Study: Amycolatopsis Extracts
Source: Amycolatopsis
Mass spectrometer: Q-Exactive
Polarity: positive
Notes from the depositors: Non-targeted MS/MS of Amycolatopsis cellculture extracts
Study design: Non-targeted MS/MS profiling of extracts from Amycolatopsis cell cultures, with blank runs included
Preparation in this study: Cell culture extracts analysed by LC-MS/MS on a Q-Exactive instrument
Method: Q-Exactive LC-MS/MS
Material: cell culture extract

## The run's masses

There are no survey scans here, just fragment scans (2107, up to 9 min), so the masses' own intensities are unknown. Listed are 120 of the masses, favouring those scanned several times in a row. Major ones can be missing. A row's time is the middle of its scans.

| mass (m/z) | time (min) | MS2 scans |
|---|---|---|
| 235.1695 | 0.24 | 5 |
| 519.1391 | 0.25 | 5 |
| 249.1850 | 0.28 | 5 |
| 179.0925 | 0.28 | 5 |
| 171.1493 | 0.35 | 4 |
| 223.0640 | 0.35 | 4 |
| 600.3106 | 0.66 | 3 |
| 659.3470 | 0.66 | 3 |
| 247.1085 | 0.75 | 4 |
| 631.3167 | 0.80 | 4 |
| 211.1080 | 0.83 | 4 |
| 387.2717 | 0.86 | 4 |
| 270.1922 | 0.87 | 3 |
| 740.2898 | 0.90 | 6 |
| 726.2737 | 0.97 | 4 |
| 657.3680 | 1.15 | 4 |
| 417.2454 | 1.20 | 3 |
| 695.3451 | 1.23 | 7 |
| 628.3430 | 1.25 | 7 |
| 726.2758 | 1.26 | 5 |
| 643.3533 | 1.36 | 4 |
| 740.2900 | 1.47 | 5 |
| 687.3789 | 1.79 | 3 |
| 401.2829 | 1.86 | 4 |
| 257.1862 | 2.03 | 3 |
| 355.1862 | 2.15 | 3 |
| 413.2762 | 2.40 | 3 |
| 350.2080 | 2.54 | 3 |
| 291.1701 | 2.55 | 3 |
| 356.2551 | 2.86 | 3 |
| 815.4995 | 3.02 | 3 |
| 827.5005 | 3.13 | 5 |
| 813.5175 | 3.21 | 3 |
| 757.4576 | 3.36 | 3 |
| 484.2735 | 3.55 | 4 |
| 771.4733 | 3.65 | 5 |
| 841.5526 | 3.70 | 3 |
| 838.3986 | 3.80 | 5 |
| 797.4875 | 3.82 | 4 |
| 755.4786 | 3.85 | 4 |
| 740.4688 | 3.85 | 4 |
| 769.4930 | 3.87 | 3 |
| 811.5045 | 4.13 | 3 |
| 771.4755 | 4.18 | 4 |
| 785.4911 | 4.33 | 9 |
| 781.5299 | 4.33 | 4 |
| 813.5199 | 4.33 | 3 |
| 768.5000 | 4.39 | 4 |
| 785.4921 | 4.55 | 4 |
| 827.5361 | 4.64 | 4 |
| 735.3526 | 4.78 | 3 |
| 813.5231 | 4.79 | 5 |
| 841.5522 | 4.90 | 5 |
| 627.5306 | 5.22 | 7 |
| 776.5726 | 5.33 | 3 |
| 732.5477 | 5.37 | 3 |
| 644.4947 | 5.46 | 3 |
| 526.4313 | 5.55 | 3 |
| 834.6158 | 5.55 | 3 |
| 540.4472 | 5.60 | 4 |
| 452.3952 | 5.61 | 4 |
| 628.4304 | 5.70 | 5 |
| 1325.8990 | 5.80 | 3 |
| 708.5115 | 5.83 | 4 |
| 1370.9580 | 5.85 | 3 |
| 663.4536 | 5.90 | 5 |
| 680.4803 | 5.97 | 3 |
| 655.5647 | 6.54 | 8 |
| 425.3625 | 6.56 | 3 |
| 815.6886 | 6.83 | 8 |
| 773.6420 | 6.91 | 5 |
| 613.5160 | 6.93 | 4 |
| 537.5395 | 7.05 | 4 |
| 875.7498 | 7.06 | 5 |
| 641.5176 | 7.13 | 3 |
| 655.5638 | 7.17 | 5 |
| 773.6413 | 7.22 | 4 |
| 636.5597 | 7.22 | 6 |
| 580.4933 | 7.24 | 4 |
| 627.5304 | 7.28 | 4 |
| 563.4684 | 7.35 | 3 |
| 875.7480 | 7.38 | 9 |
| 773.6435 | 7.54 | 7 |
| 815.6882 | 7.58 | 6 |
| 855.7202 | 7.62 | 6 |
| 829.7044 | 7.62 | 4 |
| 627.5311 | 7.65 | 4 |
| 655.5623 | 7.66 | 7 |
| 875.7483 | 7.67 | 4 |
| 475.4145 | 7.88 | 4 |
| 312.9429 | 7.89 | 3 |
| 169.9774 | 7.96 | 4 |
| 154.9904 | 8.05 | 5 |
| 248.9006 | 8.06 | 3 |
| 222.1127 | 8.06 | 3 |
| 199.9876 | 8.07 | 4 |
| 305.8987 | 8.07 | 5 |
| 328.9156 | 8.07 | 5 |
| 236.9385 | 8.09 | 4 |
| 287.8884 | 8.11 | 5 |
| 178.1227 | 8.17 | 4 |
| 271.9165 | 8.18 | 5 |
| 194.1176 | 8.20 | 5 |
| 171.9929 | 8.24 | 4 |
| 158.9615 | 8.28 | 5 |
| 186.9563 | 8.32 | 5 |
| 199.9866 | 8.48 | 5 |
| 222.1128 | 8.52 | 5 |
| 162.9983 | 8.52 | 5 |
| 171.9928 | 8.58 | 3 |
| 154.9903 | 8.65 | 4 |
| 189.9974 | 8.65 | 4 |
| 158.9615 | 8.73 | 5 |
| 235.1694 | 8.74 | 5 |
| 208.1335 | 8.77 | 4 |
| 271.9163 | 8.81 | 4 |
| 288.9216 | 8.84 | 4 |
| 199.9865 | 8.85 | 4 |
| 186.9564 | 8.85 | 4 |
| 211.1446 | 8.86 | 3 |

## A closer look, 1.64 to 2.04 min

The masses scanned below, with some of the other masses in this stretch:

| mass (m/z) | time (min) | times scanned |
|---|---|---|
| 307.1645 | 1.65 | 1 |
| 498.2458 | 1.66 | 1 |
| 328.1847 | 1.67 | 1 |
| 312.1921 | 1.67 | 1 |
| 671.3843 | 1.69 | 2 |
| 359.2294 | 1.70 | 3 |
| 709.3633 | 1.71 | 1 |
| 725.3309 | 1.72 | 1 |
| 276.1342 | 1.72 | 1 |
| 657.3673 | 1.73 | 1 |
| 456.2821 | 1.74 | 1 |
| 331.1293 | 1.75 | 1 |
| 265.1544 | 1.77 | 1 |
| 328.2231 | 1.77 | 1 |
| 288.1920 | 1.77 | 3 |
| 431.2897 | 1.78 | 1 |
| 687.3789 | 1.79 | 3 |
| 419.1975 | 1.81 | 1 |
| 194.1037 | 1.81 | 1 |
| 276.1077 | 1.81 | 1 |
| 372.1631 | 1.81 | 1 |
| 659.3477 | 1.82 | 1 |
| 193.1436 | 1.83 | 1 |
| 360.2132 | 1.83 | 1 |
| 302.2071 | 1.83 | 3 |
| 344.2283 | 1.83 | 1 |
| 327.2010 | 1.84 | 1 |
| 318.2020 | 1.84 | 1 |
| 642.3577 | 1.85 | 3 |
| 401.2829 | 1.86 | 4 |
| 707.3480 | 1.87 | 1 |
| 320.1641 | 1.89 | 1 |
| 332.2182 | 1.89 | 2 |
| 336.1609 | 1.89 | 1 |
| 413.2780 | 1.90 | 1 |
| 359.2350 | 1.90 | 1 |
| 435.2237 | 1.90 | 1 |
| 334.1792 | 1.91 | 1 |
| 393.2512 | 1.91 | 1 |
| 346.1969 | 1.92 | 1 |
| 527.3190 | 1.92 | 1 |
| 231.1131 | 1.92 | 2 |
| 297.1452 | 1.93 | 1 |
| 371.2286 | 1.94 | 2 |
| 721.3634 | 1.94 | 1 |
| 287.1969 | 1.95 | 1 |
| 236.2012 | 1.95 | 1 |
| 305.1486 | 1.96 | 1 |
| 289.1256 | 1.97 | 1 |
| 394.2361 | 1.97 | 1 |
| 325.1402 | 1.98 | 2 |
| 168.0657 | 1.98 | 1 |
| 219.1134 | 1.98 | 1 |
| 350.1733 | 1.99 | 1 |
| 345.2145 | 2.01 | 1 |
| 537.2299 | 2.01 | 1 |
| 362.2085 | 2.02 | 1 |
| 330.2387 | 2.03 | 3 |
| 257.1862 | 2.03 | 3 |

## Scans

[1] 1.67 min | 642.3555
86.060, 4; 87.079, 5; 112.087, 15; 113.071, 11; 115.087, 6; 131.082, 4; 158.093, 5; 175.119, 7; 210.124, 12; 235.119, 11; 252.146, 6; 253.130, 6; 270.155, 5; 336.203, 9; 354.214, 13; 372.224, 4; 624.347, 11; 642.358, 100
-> Formula C33H45F2N7O4 ([M+H]+), rings plus double bonds: 14. No structure assigned.
Fragment ions: 86.060 C4H8NO+ | 112.087 C5H10N3+ | 113.071 C5H9N2O+ | 115.087 C5H11N2O+ | 131.082 C5H11N2O2+ | 158.093 C6H12N3O2+ | 175.119 C6H15N4O2+ | 270.155 C11H20N5O3+ | 354.214 C16H28N5O4+ | 372.224 C22H28F2N3+ | 624.347 C33H44F2N7O3+ (H2O lost) | 642.358 C33H46F2N7O4+ precursor

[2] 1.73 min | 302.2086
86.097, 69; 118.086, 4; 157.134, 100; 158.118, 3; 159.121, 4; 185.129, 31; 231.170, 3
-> Tentatively Ala-Ile-Val, CCC(C)C(NC(=O)C(C)N)C(=O)NC(C(=O)O)C(C)C or a related isomer (C14H27N3O4, [M+H]+). Estimated probability 0.59.
Fragment ions: 86.097 C5H12N+ | 157.134 C8H17N2O+ | 185.129 C9H17N2O2+

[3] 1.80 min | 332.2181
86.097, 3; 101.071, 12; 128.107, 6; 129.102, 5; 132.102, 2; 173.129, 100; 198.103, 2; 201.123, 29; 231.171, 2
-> C15H30N3O5+; most likely C15H29N3O5 as [M+H]+. No structure assigned. Estimated probability 0.98. Class: Carboxylic acids and derivatives.
Fragment ions: 101.071 C4H9N2O+ | 128.107 C7H14NO+ | 129.102 C6H13N2O+ | 173.129 C8H17N2O2+ | 201.123 C9H17N2O3+
Possible structures for C15H29N3O5 [M+H]+ (probability): Thr-Val-Leu, CC(C)CC(NC(=O)C(NC(=O)C(N)C(C)O)C(C)C)C(=O)O (0.21) | Thr-Val-Ile, CCC(C)C(NC(=O)C(NC(=O)C(N)C(C)O)C(C)C)C(=O)O (0.09) | other (0.70)

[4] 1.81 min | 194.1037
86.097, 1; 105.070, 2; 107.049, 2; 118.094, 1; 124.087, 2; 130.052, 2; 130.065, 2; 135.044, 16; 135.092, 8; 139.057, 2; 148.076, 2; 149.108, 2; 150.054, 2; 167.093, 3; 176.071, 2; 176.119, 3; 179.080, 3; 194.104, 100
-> Neutral losses: HCN to 167.093. Fragments with one fitting formula: 135.092 C8H11N2+, 86.097 C5H12N+.

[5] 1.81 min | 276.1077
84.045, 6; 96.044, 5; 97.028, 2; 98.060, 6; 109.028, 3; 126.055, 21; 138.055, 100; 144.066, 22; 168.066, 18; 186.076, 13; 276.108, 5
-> [M+H-H2O]+ of C11H19NO8, probably N-Acetylmuramic Acid, CC(=O)NC1C(O)OC(CO)C(O)C1OC(C)C(=O)O. Estimated probability 0.77. Class: Organooxygen compounds.
Fragment ions: 84.045 C4H6NO+ | 96.044 C5H6NO+ | 98.060 C5H8NO+ | 126.055 C6H8NO2+ | 138.055 C7H8NO2+ | 144.066 C6H10NO3+ | 168.066 C8H10NO3+ | 186.076 C8H12NO4+ (C3H6O3 lost) | 276.108 C11H18NO7+ precursor
Possible structures (probability): N-Acetylmuramic Acid, CC(=O)NC1C(O)OC(CO)C(O)C1OC(C)C(=O)O as [M+H-H2O]+ (0.77) | CC(O)=NC1C2OCC(O2)C(O)C1OC(C)C(=O)O as [M+H]+ (0.13) | other (0.10)

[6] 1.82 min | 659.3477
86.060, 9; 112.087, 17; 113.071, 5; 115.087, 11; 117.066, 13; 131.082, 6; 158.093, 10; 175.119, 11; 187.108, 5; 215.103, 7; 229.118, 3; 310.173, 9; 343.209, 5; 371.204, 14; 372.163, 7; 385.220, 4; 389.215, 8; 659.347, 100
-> Fragments with one fitting formula: 131.082 C5H11N2O2+, 117.066 C4H9N2O2+, 115.087 C5H11N2O+, 113.071 C5H9N2O+, 86.060 C4H8NO+.

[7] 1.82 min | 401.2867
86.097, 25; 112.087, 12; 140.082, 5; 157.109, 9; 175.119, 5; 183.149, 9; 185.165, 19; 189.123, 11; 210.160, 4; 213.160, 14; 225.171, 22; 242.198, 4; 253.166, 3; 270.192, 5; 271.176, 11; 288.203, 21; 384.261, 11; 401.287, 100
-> C18H37N6O4+; most likely C18H36N6O4 as [M+H]+. No structure assigned. Estimated probability 0.89. Class: Polypeptides. A better scan would help confirm this.
Fragment ions: 86.097 C5H12N+ | 112.087 C5H10N3+ | 140.082 C6H10N3O+ | 157.109 C6H13N4O+ | 175.119 C6H15N4O2+ | 183.149 C10H19N2O+ | 185.165 C10H21N2O+ | 189.123 C8H17N2O3+ | 210.160 C11H20N3O+ | 213.160 C11H21N2O2+ | 225.171 C11H21N4O+ | 242.198 C11H24N5O+ | 253.166 C12H21N4O2+ | 270.192 C12H24N5O2+ | 271.176 C12H23N4O3+ | 288.203 C12H26N5O3+ | 384.261 C18H34N5O4+ (NH3 lost) | 401.287 C18H37N6O4+ precursor

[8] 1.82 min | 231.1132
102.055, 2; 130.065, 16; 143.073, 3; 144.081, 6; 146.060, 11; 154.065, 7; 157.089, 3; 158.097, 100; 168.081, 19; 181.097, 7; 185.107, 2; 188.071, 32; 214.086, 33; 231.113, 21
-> [M+H]+ of Tetrahydroharman-3-carboxylic acid (C13H14N2O2); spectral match. CC1NC(C(=O)O)Cc2c1[nH]c1ccccc21. Belongs to Alkaloids and derivatives > Harmala alkaloids.
Fragment ions: 102.055 C4H8NO2+ | 130.065 C9H8N+ indolylmethyl (quinolinium) | 144.081 C10H10N+ (C3H5NO2 lost) | 146.060 C9H8NO+ (C4H7NO lost) | 154.065 C11H8N+ (C2H7NO2 lost) | 158.097 C11H12N+ (C2H3NO2 lost) | 168.081 C12H10N+ (CH5NO2 lost) | 185.107 C12H13N2+ (CH2O2 lost) | 188.071 C11H10NO2+ (C2H5N lost) | 214.086 C13H12NO2+ (NH3 lost) | 231.113 C13H15N2O2+ precursor

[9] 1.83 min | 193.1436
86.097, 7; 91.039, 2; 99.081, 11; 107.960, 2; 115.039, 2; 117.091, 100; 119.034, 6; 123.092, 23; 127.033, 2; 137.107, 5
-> C9H21O4+; most likely C9H20O4 as [M+H]+. No structure assigned. Estimated probability 0.89. Class: Organooxygen compounds. A better scan would help confirm this.
Fragment ions: 99.081 C6H11O+ | 117.091 C6H13O2+ (C3H8O2 lost)

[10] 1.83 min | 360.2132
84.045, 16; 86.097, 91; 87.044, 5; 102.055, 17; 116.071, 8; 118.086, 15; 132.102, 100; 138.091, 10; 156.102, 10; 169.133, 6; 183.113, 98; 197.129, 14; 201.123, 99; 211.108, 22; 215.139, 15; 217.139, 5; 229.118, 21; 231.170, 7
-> Tentatively Glu-Val-Leu, CC(C)CC(NC(=O)C(NC(=O)C(N)CCC(=O)O)C(C)C)C(=O)O or a related isomer (C16H29N3O6, [M+H]+). Estimated probability 0.52.
Fragment ions: 84.045 C4H6NO+ | 86.097 C5H12N+ | 87.044 C4H7O2+ | 102.055 C4H8NO2+ | 116.071 C5H10NO2+ | 118.086 C5H12NO2+ | 132.102 C6H14NO2+ | 138.091 C8H12NO+ | 156.102 C8H14NO2+ | 169.133 C9H17N2O+ | 183.113 C9H15N2O2+ | 197.129 C10H17N2O2+ | 201.123 C9H17N2O3+ | 211.108 C10H15N2O3+ | 215.139 C10H19N2O3+ | 229.118 C10H17N2O4+ | 231.170 C11H23N2O3+
Possible structures for C16H29N3O6 [M+H]+ (probability): Glu-Val-Leu, CC(C)CC(NC(=O)C(NC(=O)C(N)CCC(=O)O)C(C)C)C(=O)O (0.36) | Glu-Val-Ile, CCC(C)C(NC(=O)C(NC(=O)C(N)CCC(=O)O)C(C)C)C(=O)O (0.05) | other (0.59)

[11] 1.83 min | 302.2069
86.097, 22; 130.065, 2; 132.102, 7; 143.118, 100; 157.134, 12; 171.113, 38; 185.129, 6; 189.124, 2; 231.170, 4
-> C14H28N3O4+; most likely C14H27N3O4 as [M+H]+. No structure assigned. Estimated probability 1.00.
Fragment ions: 86.097 C5H12N+ | 132.102 C6H14NO2+ | 143.118 C7H15N2O+ | 157.134 C8H17N2O+ | 171.113 C8H15N2O2+ | 185.129 C9H17N2O2+
Possible structures for C14H27N3O4 [M+H]+ (probability): Ala-Val-Leu, CC(C)CC(NC(=O)C(NC(=O)C(C)N)C(C)C)C(=O)O (0.09) | Ala-Val-Ile, CCC(C)C(NC(=O)C(NC(=O)C(C)N)C(C)C)C(=O)O (0.06) | other (0.85)

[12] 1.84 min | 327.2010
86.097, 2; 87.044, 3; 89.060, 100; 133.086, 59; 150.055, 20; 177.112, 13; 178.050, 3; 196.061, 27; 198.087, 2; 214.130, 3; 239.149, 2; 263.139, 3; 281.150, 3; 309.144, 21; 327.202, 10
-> [M+H]+ of C14H30O8, probably heptaethylene glycol, OCCOCCOCCOCCOCCOCCOCCO. Estimated probability 0.83. Class: Organooxygen compounds.
Fragment ions: 89.060 C4H9O2+ from *CCOCCO | 133.086 C6H13O3+ from *CCOCCOCCO | 177.112 C8H17O4+ from *CCOCCOCCOCCO | 327.202 C14H31O8+ precursor
Possible structures for C14H30O8 [M+H]+ (probability): heptaethylene glycol, OCCOCCOCCOCCOCCOCCOCCO (0.83) | other (0.17)

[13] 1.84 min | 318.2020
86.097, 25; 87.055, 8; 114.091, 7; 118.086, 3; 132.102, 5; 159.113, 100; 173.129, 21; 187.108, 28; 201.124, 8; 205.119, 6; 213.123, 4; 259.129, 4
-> C14H28N3O5+; most likely C14H27N3O5 as [M+H]+. No structure assigned. Estimated probability 0.97. Class: Carboxylic acids and derivatives.
Fragment ions: 86.097 C5H12N+ | 87.055 C3H7N2O+ | 114.091 C6H12NO+ | 132.102 C6H14NO2+ | 159.113 C7H15N2O2+ | 173.129 C8H17N2O2+ | 187.108 C8H15N2O3+ | 201.124 C9H17N2O3+ | 205.119 C8H17N2O4+ | 259.129 C11H19N2O5+ (C3H9N lost)
Possible structures for C14H27N3O5 [M+H]+ (probability): Ser-Val-Leu, CC(C)CC(NC(=O)C(NC(=O)C(N)CO)C(C)C)C(=O)O (0.25) | Ser-Val-Ile, CCC(C)C(NC(=O)C(NC(=O)C(N)CO)C(C)C)C(=O)O (0.12) | other (0.63)

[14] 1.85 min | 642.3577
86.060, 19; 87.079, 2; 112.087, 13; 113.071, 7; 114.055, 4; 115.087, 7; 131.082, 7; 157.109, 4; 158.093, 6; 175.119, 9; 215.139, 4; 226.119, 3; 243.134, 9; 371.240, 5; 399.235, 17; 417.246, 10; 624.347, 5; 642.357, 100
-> Formula only (level 4): C33H45F2N7O4, [M+H]+.
Fragment ions: 86.060 C4H8NO+ | 112.087 C5H10N3+ | 113.071 C5H9N2O+ | 114.055 C5H8NO2+ | 115.087 C5H11N2O+ | 131.082 C5H11N2O2+ | 157.109 C6H13N4O+ | 158.093 C6H12N3O2+ | 175.119 C6H15N4O2+ | 215.139 C10H19N2O3+ | 243.134 C11H19N2O4+ | 624.347 C33H44F2N7O3+ (H2O lost) | 642.357 C33H46F2N7O4+ precursor

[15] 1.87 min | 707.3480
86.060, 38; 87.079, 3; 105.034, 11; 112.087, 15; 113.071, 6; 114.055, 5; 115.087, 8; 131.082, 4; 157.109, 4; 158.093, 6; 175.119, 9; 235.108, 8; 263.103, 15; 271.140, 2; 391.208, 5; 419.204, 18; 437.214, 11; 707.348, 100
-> Fragments with one fitting formula: 131.082 C5H11N2O2+, 115.087 C5H11N2O+, 114.055 C5H8NO2+, 113.071 C5H9N2O+, 86.060 C4H8NO+.

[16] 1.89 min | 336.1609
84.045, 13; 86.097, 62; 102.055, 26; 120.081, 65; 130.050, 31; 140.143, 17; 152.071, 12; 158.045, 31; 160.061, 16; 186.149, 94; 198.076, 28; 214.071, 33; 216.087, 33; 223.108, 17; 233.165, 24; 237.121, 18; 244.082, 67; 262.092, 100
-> Fragments with one fitting formula: 140.143 C9H18N+, 130.050 C5H8NO3+, 120.081 C8H10N+, 102.055 C4H8NO2+, 86.097 C5H12N+, 84.045 C4H6NO+. Commonly read as 120.081 (phenylalanine immonium), 86.097 (leucine or isoleucine immonium), though other structures fit.

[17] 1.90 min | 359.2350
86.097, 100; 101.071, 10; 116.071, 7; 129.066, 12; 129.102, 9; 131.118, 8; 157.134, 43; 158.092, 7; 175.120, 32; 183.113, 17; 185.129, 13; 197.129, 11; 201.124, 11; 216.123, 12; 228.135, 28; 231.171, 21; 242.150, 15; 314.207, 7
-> Fragments with one fitting formula: 129.066 C5H9N2O2+, 116.071 C5H10NO2+, 101.071 C4H9N2O+, 86.097 C5H12N+. Commonly read as 86.097 (leucine or isoleucine immonium), though other structures fit. Candidate ion formulas, none certain: C18H35N2O3S+ 0.17; C21H31N2O3+ 0.15.

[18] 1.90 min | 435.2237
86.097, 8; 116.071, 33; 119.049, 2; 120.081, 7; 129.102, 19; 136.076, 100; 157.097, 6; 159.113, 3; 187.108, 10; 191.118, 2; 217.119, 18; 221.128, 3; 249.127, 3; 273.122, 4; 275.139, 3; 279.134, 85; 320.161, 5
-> C21H31N4O6+; most likely C21H30N4O6 as [M+H]+. No structure assigned. Estimated probability 0.85.
Fragment ions: 86.097 C5H12N+ | 116.071 C5H10NO2+ | 120.081 C8H10N+ | 129.102 C6H13N2O+ | 136.076 C8H10NO+ | 157.097 C7H13N2O2+ | 187.108 C8H15N2O3+ | 217.119 C9H17N2O4+ | 279.134 C14H19N2O4+ | 320.161 C16H22N3O4+
Possible structures for C21H30N4O6 [M+H]+ (probability): CCC(C)C(NC(N)=O)C(=O)NC(Cc1ccc(O)cc1)C(=O)N1CCCC1C(=O)O (in silico) (0.08) | CC(C)C(NC(=O)CN)C(=O)NC(Cc1ccc(O)cc1)C(=O)N1CCCC1C(=O)O (in silico) (0.04) | other (0.88)

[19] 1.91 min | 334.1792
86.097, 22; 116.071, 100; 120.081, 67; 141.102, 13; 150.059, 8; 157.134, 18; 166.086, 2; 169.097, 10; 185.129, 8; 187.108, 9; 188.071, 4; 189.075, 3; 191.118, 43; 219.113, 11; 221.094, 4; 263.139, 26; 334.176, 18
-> Ion formula probably C14H28N3O4S+. This spectrum alone may not be enough to confirm it. Estimated probability 0.71.
Fragment ions: 86.097 C5H12N+ | 116.071 C5H10NO2+ | 120.081 C8H10N+ | 141.102 C7H13N2O+ | 150.059 C5H12NO2S+ | 157.134 C8H17N2O+ | 169.097 C8H13N2O2+ | 185.129 C9H17N2O2+ | 187.108 C8H15N2O3+ | 191.118 C11H15N2O+ | 219.113 C12H15N2O2+ | 334.176 C14H28N3O4S+ precursor

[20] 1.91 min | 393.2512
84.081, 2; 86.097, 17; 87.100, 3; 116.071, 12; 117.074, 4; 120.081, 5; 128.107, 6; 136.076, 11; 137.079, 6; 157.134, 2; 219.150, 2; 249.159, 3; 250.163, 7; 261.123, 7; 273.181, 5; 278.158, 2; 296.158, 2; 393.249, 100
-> Ion formula probably C20H33N4O4+. A better scan would help confirm this. Estimated probability 0.73.
Fragment ions: 84.081 C5H10N+ | 86.097 C5H12N+ | 116.071 C5H10NO2+ | 120.081 C8H10N+ | 128.107 C7H14NO+ | 136.076 C8H10NO+ | 157.134 C8H17N2O+ | 219.150 C13H19N2O+ | 249.159 C14H21N2O2+ | 261.123 C14H17N2O3+ | 273.181 C13H25N2O4+ | 393.249 C20H33N4O4+ precursor
Possible structures for C20H29N3O4 [M+NH4]+ (probability): Leu-Phe-Pro, CC(C)CC(N)C(=O)NC(Cc1ccccc1)C(=O)N1CCCC1C(=O)O (0.07) | Ile-Phe-Pro, CCC(C)C(N)C(=O)NC(Cc1ccccc1)C(=O)N1CCCC1C(=O)O (0.04) | other (0.89)

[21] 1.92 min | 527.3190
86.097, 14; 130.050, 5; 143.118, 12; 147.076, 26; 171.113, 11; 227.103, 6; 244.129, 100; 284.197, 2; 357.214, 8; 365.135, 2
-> C24H43N6O7+; most likely C24H42N6O7 as [M+H]+. No structure assigned. Estimated probability 0.88. Class: Polypeptides.
Fragment ions: 86.097 C5H12N+ | 130.050 C5H8NO3+ | 143.118 C7H15N2O+ | 147.076 C5H11N2O3+ | 171.113 C8H15N2O2+ | 244.129 C10H18N3O4+ | 357.214 C16H29N4O5+

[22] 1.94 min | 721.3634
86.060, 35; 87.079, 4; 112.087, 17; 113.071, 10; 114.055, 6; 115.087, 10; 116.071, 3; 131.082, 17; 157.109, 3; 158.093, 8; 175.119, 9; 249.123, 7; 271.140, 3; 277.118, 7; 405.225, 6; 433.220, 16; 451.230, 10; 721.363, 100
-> Fragments with one fitting formula: 131.082 C5H11N2O2+, 116.071 C5H10NO2+, 115.087 C5H11N2O+, 114.055 C5H8NO2+, 113.071 C5H9N2O+, 86.060 C4H8NO+.

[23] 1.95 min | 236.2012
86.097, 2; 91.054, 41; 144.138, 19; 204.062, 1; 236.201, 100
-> C15H26NO+; most likely C15H25NO as [M+H]+. No structure assigned. Estimated probability 0.89.
Fragment ions: 91.054 C7H7+ | 144.138 C8H18NO+ (C7H8 lost) | 236.201 C15H26NO+ precursor

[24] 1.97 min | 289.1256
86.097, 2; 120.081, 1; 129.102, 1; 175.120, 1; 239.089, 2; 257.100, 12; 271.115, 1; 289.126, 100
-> Neutral losses: CH4O to 257.100. Fragments with one fitting formula: 120.081 C8H10N+, 86.097 C5H12N+. Commonly read as 86.097 (leucine or isoleucine immonium), though other structures fit.

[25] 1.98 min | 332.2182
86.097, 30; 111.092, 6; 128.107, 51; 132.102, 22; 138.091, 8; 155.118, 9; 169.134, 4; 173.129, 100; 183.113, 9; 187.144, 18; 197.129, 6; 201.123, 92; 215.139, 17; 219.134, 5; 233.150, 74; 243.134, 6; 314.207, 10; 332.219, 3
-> C15H30N3O5+; most likely C15H29N3O5 as [M+H]+. No structure assigned. Estimated probability 1.00.
Fragment ions: 86.097 C5H12N+ | 111.092 C6H11N2+ | 128.107 C7H14NO+ | 132.102 C6H14NO2+ | 138.091 C8H12NO+ | 155.118 C8H15N2O+ | 169.134 C9H17N2O+ | 173.129 C8H17N2O2+ | 183.113 C9H15N2O2+ | 187.144 C9H19N2O2+ | 197.129 C10H17N2O2+ | 201.123 C9H17N2O3+ | 215.139 C10H19N2O3+ | 219.134 C9H19N2O4+ | 233.150 C10H21N2O4+ (C5H9NO lost) | 243.134 C11H19N2O4+ (C4H11NO lost) | 314.207 C15H28N3O4+ (H2O lost) | 332.219 C15H30N3O5+ precursor
Possible structures for C15H29N3O5 [M+H]+ (probability): Val-Thr-Ile, CCC(C)C(NC(=O)C(NC(=O)C(N)C(C)C)C(C)O)C(=O)O (0.08) | Val-Thr-Leu, CC(C)CC(NC(=O)C(NC(=O)C(N)C(C)C)C(C)O)C(=O)O (0.06) | other (0.86)

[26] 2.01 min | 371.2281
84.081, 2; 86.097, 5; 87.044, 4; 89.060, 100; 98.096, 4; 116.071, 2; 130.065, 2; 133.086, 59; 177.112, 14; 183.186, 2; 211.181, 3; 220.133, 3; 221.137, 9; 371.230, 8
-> [M+H]+ of C16H34O9, probably Octaethylene glycol, OCCOCCOCCOCCOCCOCCOCCOCCO. Estimated probability 0.90. Class: Organooxygen compounds.
Fragment ions: 87.044 C4H7O2+ | 89.060 C4H9O2+ from *CCOCCO | 133.086 C6H13O3+ from *CCOCCOCCO | 177.112 C8H17O4+ from *CCOCCOCCOCCO | 371.230 C16H35O9+ precursor
Possible structures for C16H34O9 [M+H]+ (probability): Octaethylene glycol, OCCOCCOCCOCCOCCOCCOCCOCCO (0.90) | other (0.10)

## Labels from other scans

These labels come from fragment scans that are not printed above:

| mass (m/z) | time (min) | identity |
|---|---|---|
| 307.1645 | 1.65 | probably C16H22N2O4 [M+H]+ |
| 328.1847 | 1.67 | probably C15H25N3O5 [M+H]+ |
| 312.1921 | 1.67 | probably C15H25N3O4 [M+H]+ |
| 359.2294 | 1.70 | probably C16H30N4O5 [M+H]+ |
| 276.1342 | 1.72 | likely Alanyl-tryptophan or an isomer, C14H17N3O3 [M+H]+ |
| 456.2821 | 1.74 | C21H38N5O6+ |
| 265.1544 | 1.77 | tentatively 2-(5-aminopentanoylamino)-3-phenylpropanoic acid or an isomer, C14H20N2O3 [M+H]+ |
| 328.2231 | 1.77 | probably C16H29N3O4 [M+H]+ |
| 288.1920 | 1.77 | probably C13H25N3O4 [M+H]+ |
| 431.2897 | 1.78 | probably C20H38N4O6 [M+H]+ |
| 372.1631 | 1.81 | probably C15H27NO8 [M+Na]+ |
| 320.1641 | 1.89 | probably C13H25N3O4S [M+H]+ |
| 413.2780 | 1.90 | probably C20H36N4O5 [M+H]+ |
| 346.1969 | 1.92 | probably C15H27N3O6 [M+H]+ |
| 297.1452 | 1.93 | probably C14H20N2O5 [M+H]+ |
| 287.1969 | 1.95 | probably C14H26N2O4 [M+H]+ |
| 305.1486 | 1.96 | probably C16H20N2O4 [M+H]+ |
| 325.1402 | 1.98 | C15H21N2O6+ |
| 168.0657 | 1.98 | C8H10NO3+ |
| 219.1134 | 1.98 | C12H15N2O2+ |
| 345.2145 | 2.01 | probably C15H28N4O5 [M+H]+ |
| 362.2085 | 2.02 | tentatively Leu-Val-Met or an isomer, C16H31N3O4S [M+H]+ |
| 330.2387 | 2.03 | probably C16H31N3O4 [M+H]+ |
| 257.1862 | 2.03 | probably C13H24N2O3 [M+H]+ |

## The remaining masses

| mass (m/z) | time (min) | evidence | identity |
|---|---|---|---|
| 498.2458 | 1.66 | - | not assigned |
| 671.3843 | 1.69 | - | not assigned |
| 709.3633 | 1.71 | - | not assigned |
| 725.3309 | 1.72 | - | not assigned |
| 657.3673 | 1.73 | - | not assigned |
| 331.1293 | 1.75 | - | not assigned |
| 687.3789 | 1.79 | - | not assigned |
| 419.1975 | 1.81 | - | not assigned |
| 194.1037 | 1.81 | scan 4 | not assigned |
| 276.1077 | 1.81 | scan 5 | likely N-Acetylmuramic Acid, C11H19NO8 [M+H-H2O]+ |
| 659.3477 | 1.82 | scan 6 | not assigned |
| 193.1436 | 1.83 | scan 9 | probably C9H20O4 [M+H]+ |
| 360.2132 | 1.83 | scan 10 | tentatively Glu-Val-Leu or an isomer, C16H29N3O6 [M+H]+ |
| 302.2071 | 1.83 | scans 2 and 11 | tentatively Ala-Ile-Val or an isomer, C14H27N3O4 [M+H]+ |
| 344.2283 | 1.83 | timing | probably [M+NH4]+ of the molecule that gives 327.2010 (likely heptaethylene glycol), usually a lab contaminant |
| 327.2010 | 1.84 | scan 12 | likely heptaethylene glycol, C14H30O8 [M+H]+, usually a lab contaminant |
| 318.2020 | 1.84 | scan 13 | probably C14H27N3O5 [M+H]+ |
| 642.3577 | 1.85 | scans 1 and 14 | probably C33H45F2N7O4 [M+H]+ |
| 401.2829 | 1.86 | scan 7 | probably C18H36N6O4 [M+H]+ |
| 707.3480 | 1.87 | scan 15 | not assigned |
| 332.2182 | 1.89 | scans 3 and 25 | probably C15H29N3O5 [M+H]+ |
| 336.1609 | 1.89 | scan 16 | not assigned |
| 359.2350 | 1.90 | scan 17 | not assigned |
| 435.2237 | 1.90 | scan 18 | probably C21H30N4O6 [M+H]+ |
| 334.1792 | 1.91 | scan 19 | tentatively C14H28N3O4S+ |
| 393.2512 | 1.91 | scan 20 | tentatively C20H33N4O4+ |
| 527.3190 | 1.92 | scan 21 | probably C24H42N6O7 [M+H]+ |
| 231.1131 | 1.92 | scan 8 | putatively Tetrahydroharman-3-carboxylic acid, C13H14N2O2 [M+H]+ |
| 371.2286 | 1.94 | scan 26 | likely Octaethylene glycol, C16H34O9 [M+H]+, usually a lab contaminant |
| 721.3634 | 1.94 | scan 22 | not assigned |
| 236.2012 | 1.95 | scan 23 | probably C15H25NO [M+H]+ |
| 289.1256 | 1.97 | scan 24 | not assigned |
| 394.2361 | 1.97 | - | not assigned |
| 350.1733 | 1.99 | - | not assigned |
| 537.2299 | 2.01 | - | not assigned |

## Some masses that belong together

- At 1.84 min, 2 masses probably come from one molecule, likely heptaethylene glycol (C14H30O8), usually a lab contaminant: 327.2010 [M+H]+ and 344.2283 [M+NH4]+.